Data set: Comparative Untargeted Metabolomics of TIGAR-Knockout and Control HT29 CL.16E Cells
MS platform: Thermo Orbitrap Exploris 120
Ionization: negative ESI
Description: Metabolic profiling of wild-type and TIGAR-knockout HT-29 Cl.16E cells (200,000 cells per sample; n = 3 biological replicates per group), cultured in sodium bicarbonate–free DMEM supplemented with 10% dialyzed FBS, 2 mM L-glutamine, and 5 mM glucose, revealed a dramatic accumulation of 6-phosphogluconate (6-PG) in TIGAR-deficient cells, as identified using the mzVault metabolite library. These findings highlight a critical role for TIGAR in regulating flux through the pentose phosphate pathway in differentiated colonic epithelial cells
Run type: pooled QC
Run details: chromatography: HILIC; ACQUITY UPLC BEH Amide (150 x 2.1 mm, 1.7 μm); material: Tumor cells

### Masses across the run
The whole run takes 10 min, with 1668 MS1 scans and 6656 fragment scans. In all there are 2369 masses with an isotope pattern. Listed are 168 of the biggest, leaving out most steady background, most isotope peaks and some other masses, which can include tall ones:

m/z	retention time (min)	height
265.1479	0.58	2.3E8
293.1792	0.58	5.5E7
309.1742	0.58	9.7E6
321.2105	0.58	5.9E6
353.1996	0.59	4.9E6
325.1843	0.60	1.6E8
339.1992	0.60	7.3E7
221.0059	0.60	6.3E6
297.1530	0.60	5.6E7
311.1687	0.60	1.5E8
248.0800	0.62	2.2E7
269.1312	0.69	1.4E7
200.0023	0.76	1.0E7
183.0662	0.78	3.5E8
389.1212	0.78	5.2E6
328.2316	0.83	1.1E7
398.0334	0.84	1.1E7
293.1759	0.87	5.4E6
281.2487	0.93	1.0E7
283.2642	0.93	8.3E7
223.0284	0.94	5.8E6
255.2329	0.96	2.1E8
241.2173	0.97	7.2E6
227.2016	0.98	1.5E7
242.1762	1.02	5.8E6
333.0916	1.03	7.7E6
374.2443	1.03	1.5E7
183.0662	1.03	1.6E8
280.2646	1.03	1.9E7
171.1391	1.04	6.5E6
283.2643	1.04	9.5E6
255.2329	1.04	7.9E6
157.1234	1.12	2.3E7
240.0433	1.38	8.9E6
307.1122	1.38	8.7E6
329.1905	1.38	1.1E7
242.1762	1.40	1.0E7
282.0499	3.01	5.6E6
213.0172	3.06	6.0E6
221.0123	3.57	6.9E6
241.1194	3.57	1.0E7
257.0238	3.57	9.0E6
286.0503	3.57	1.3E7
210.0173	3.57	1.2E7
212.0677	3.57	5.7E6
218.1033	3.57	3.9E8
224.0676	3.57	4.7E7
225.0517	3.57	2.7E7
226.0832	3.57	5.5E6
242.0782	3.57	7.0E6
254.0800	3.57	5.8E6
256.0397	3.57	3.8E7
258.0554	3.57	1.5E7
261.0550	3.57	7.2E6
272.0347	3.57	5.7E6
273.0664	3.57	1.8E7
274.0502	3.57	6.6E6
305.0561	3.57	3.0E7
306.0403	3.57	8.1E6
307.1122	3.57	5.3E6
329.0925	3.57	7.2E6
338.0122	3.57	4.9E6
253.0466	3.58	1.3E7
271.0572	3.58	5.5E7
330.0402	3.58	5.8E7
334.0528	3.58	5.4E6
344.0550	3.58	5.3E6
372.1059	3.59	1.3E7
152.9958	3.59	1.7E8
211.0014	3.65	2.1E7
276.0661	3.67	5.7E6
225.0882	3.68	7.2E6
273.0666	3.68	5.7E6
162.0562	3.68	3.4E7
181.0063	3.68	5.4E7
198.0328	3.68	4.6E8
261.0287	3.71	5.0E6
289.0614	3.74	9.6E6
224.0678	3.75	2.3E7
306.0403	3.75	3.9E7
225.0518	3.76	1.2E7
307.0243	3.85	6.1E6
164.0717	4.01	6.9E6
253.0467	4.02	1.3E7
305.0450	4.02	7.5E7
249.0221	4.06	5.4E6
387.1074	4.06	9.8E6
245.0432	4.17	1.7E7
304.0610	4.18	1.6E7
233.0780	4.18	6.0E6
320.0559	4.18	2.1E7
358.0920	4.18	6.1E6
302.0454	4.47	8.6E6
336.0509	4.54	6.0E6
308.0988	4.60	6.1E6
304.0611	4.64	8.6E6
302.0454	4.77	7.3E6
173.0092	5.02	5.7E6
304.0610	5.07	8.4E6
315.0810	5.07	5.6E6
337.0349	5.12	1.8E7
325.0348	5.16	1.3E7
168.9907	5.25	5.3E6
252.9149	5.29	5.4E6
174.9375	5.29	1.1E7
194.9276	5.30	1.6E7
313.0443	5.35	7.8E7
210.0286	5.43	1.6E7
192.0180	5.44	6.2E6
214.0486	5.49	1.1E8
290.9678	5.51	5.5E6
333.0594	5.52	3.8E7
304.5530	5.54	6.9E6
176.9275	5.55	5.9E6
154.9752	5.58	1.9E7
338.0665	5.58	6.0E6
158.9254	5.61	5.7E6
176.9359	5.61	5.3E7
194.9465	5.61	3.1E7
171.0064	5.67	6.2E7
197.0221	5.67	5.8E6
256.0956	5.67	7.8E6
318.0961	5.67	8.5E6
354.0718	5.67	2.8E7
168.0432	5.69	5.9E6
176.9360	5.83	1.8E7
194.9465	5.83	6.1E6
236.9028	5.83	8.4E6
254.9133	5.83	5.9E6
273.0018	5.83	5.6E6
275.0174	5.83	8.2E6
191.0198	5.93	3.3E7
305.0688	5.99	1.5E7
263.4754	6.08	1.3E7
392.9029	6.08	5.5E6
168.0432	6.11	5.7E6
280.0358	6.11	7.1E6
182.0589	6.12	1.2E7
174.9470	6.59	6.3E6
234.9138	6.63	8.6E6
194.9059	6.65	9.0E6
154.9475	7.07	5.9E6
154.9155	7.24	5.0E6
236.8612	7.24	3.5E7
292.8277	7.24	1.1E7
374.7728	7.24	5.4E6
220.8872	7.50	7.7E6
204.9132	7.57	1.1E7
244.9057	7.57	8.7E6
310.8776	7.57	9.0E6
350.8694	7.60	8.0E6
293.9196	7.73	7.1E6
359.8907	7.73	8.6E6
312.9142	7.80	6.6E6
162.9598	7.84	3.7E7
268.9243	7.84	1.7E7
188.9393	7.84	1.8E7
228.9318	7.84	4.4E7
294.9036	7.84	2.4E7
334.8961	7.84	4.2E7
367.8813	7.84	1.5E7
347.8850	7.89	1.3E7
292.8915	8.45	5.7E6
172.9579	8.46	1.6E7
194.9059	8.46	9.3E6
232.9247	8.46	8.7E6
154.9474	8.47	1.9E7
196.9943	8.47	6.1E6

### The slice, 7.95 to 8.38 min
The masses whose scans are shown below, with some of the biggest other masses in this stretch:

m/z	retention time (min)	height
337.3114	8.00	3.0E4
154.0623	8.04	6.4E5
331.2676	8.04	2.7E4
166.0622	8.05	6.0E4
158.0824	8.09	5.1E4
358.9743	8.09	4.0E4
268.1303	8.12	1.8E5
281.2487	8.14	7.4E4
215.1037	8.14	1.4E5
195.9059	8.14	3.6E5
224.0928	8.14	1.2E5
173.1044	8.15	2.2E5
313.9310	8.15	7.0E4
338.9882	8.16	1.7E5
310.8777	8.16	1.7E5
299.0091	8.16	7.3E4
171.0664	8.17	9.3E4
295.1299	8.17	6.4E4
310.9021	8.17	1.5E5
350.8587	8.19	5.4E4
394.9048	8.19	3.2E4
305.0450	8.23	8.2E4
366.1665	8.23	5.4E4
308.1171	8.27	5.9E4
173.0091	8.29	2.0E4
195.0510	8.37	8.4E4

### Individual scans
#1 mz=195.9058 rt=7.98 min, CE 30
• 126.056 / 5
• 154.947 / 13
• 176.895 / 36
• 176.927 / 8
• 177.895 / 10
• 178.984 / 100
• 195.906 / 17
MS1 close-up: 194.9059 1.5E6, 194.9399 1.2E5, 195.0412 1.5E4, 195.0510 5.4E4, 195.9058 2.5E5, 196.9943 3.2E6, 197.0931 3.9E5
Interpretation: Reads as inorganic or metal-containing ion.

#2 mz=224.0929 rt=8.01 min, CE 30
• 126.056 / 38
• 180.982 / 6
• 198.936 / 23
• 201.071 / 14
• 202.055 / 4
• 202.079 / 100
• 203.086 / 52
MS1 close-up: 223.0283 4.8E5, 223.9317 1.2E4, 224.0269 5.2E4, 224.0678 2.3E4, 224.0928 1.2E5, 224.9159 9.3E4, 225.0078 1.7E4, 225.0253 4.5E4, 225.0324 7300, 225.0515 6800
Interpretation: Best ion formula, uncertain: C11H14NO4-. This ion alone may not settle the call. Much of the strong signal is not assigned to this ion.

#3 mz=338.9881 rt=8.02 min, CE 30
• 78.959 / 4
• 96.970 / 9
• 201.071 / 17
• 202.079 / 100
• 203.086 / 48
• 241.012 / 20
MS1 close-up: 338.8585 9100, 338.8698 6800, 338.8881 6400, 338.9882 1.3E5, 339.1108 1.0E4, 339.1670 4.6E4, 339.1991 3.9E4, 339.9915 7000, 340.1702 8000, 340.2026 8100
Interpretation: Best ion formula, uncertain: C6H13O12P2-. Much of the strong signal is not assigned to this ion.

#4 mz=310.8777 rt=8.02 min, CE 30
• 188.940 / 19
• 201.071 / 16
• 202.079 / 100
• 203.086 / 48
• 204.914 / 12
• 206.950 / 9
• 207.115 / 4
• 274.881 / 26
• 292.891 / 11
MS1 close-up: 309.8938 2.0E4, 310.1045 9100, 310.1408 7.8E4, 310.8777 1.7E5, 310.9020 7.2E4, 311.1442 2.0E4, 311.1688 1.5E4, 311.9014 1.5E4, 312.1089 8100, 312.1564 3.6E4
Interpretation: Reads as inorganic or metal-containing ion. A better scan would help confirm this. The spectrum may be mixed.

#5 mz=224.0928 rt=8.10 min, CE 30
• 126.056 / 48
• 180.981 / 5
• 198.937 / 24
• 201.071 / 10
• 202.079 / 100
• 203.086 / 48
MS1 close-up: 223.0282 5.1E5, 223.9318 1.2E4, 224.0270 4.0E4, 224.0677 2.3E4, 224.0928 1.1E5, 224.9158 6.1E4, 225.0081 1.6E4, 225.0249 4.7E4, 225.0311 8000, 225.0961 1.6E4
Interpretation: Best ion formula, uncertain: C11H14NO4-. This ion alone may not settle the call. Much of the strong signal is not assigned to this ion.

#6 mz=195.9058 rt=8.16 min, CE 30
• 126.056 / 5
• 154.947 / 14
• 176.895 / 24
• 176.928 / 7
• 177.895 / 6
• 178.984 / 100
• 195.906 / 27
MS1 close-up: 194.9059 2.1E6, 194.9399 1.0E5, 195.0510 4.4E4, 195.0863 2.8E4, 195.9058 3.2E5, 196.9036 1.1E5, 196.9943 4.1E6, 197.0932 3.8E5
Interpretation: Reads as inorganic or metal-containing ion.

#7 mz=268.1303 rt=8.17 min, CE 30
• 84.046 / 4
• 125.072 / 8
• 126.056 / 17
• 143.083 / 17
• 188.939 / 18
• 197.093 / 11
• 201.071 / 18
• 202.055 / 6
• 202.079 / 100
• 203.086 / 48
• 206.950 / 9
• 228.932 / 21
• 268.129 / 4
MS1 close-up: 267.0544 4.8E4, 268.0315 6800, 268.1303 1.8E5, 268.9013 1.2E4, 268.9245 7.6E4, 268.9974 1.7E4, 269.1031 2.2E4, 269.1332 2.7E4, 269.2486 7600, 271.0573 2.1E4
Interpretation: Small ions: 143.083 C6H11N2O2-, 126.056 C6H8NO2-, 125.072 C6H9N2O-.

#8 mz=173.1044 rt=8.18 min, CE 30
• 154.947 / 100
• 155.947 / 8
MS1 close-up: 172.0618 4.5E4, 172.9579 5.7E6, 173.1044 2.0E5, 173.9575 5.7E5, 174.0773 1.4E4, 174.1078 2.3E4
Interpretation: Ion C6H13N4O2-, likely [M-H]- of C6H14N4O2; structure open. Much of the strong signal is not assigned to this ion. The spectrum may be mixed.

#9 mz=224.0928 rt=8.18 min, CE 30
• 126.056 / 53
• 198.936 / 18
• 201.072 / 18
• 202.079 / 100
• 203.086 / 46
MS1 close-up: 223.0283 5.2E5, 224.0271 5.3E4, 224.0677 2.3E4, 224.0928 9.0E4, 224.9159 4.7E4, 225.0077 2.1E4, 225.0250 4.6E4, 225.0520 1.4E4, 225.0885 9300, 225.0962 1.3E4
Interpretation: Best ion formula, uncertain: C11H14NO4-. This ion alone may not settle the call. Much of the strong signal is not assigned to this ion.

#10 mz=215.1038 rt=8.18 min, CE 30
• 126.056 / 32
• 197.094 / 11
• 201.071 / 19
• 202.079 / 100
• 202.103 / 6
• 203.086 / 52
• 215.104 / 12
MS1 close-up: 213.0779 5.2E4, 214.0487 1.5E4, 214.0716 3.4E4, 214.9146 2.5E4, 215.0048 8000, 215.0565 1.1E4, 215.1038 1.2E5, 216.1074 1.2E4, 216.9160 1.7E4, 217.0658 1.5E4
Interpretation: Mass differences fit H2O to 197.094. Small ions: 126.056 C6H8NO2-.

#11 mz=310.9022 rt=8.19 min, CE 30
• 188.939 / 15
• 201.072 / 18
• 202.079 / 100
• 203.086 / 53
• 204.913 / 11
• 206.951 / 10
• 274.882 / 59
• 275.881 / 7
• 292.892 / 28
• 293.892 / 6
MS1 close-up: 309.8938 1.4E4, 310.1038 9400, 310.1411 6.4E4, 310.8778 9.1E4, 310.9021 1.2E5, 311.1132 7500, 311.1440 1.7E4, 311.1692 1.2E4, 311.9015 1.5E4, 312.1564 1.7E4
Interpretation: Reads as inorganic or metal-containing ion. A better scan would help confirm this. The spectrum may be mixed.

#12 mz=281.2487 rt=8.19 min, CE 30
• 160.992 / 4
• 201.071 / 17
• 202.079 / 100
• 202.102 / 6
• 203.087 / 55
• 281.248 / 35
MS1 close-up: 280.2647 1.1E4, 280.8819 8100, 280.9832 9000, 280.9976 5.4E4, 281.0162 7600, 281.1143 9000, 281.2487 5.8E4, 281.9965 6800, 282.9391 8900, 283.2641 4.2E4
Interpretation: The ion is C18H33O2-. Much of the strong signal is not assigned to this ion. The spectrum may be mixed.

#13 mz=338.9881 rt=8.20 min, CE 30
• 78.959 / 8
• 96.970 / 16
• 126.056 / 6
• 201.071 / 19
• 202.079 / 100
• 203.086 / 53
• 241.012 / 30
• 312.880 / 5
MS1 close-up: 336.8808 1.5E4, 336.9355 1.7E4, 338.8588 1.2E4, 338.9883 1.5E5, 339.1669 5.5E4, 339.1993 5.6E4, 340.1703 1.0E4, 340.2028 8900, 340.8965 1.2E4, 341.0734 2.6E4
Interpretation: Best ion formula, uncertain: C6H13O12P2-. Much of the strong signal is not assigned to this ion.

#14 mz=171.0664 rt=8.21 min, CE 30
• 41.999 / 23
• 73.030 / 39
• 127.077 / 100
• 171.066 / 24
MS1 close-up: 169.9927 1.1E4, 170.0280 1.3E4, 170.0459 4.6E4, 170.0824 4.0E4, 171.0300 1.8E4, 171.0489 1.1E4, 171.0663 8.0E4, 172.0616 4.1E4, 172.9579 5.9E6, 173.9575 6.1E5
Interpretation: Ion C8H11O4-, likely [M-H]- of C8H12O4; structure open.
Annotated peaks:
73.030: C3H5O2- (loss of C5H6O2)
127.077: C7H11O2- (loss of CO2)
171.066: C8H11O4- (precursor)
Ranked candidates for C8H12O4 [M-H]-:
2,5-dimethylhex-2-enedioic acid, CC(=CCC(C)C(=O)O)C(=O)O 0.05
3,5-dimethylhex-2-enedioic acid, CC(=CC(=O)O)CC(C)C(=O)O 0.05
not listed 0.90

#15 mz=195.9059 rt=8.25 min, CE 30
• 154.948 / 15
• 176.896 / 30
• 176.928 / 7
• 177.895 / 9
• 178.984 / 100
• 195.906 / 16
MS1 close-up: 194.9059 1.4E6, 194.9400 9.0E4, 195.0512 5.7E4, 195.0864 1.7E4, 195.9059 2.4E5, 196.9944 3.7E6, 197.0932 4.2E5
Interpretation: Reads as inorganic or metal-containing ion.

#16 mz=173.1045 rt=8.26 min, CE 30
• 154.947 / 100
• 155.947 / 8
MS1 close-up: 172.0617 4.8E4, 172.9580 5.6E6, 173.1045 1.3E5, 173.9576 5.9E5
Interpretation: Ion C6H13N4O2-, likely [M-H]- of C6H14N4O2; structure open. Much of the strong signal is not assigned to this ion. The spectrum may be mixed.

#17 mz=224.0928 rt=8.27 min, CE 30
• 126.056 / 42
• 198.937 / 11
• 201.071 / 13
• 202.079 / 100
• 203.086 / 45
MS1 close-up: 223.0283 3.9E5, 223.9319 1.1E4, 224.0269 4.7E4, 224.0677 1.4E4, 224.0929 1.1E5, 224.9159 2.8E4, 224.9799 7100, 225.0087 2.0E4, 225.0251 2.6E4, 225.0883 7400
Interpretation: Best ion formula, uncertain: C11H14NO4-. This ion alone may not settle the call. Much of the strong signal is not assigned to this ion.

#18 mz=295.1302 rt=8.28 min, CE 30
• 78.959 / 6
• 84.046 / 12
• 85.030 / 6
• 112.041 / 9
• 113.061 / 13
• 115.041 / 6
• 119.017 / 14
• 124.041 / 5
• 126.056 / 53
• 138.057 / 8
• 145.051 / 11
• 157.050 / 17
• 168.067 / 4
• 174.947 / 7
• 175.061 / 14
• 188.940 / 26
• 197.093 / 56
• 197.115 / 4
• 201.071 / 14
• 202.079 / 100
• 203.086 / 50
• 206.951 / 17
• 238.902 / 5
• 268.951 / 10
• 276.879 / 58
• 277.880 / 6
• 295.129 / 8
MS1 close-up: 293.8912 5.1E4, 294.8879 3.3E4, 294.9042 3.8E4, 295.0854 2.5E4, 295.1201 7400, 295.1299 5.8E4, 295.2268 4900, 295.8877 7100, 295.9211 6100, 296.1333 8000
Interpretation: Small ions: 157.050 C7H9O4-, 145.051 C6H9O4-, 126.056 C6H8NO2-, 124.041 C6H6NO2-, 113.061 C6H9O2-, 112.041 C5H6NO2-, 85.030 C4H5O2-, 84.046 C4H6NO-. The spectrum may be mixed.

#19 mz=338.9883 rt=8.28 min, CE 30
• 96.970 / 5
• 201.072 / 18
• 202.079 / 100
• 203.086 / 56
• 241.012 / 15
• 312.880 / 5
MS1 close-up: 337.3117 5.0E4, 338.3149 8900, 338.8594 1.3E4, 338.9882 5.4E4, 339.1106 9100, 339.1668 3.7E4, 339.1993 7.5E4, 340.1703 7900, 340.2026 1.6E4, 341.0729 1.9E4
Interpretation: Best ion formula, uncertain: C6H13O12P2-. Much of the strong signal is not assigned to this ion. The spectrum may be mixed.

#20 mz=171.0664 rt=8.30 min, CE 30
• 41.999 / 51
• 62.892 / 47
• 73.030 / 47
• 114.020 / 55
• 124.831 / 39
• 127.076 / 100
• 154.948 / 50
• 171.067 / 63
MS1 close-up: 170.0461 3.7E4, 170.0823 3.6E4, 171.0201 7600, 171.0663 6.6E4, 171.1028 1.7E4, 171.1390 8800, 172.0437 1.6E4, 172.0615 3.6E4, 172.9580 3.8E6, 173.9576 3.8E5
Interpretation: Best ion formula, uncertain: C8H11O4-. This spectrum alone may not be enough to confirm it.

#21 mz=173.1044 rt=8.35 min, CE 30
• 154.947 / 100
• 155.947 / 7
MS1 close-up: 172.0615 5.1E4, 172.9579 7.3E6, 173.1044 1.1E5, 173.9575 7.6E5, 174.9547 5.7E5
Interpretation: Ion C6H13N4O2-, likely [M-H]- of C6H14N4O2; structure open. Much of the strong signal is not assigned to this ion. The spectrum may be mixed.

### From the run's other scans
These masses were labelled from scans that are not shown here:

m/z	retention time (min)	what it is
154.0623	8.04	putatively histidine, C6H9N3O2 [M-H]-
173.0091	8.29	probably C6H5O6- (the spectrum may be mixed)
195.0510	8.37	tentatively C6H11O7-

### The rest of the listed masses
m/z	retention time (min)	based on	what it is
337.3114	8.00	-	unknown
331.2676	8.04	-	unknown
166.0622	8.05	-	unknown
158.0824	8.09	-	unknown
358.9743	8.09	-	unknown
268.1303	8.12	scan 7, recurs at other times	unknown (perhaps background, or a peak's tail)
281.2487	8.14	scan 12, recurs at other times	probably C18H33O2- (the spectrum may be mixed) (perhaps background, or a peak's tail)
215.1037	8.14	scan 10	unknown
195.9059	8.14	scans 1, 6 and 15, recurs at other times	probably an inorganic or metal-containing ion (perhaps background, or a peak's tail)
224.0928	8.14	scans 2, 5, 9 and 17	tentatively C11H14NO4- (the spectrum may be mixed)
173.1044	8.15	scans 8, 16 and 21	probably C6H14N4O2 [M-H]- (the spectrum may be mixed)
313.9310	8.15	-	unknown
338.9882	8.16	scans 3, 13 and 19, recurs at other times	tentatively C6H13O12P2- (the spectrum may be mixed) (perhaps background, or a peak's tail)
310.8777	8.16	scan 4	probably an inorganic or metal-containing ion
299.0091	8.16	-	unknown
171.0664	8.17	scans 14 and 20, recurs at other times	probably C8H12O4 [M-H]- (perhaps background, or a peak's tail)
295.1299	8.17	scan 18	unknown
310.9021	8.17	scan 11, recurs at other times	probably an inorganic or metal-containing ion (perhaps background, or a peak's tail)
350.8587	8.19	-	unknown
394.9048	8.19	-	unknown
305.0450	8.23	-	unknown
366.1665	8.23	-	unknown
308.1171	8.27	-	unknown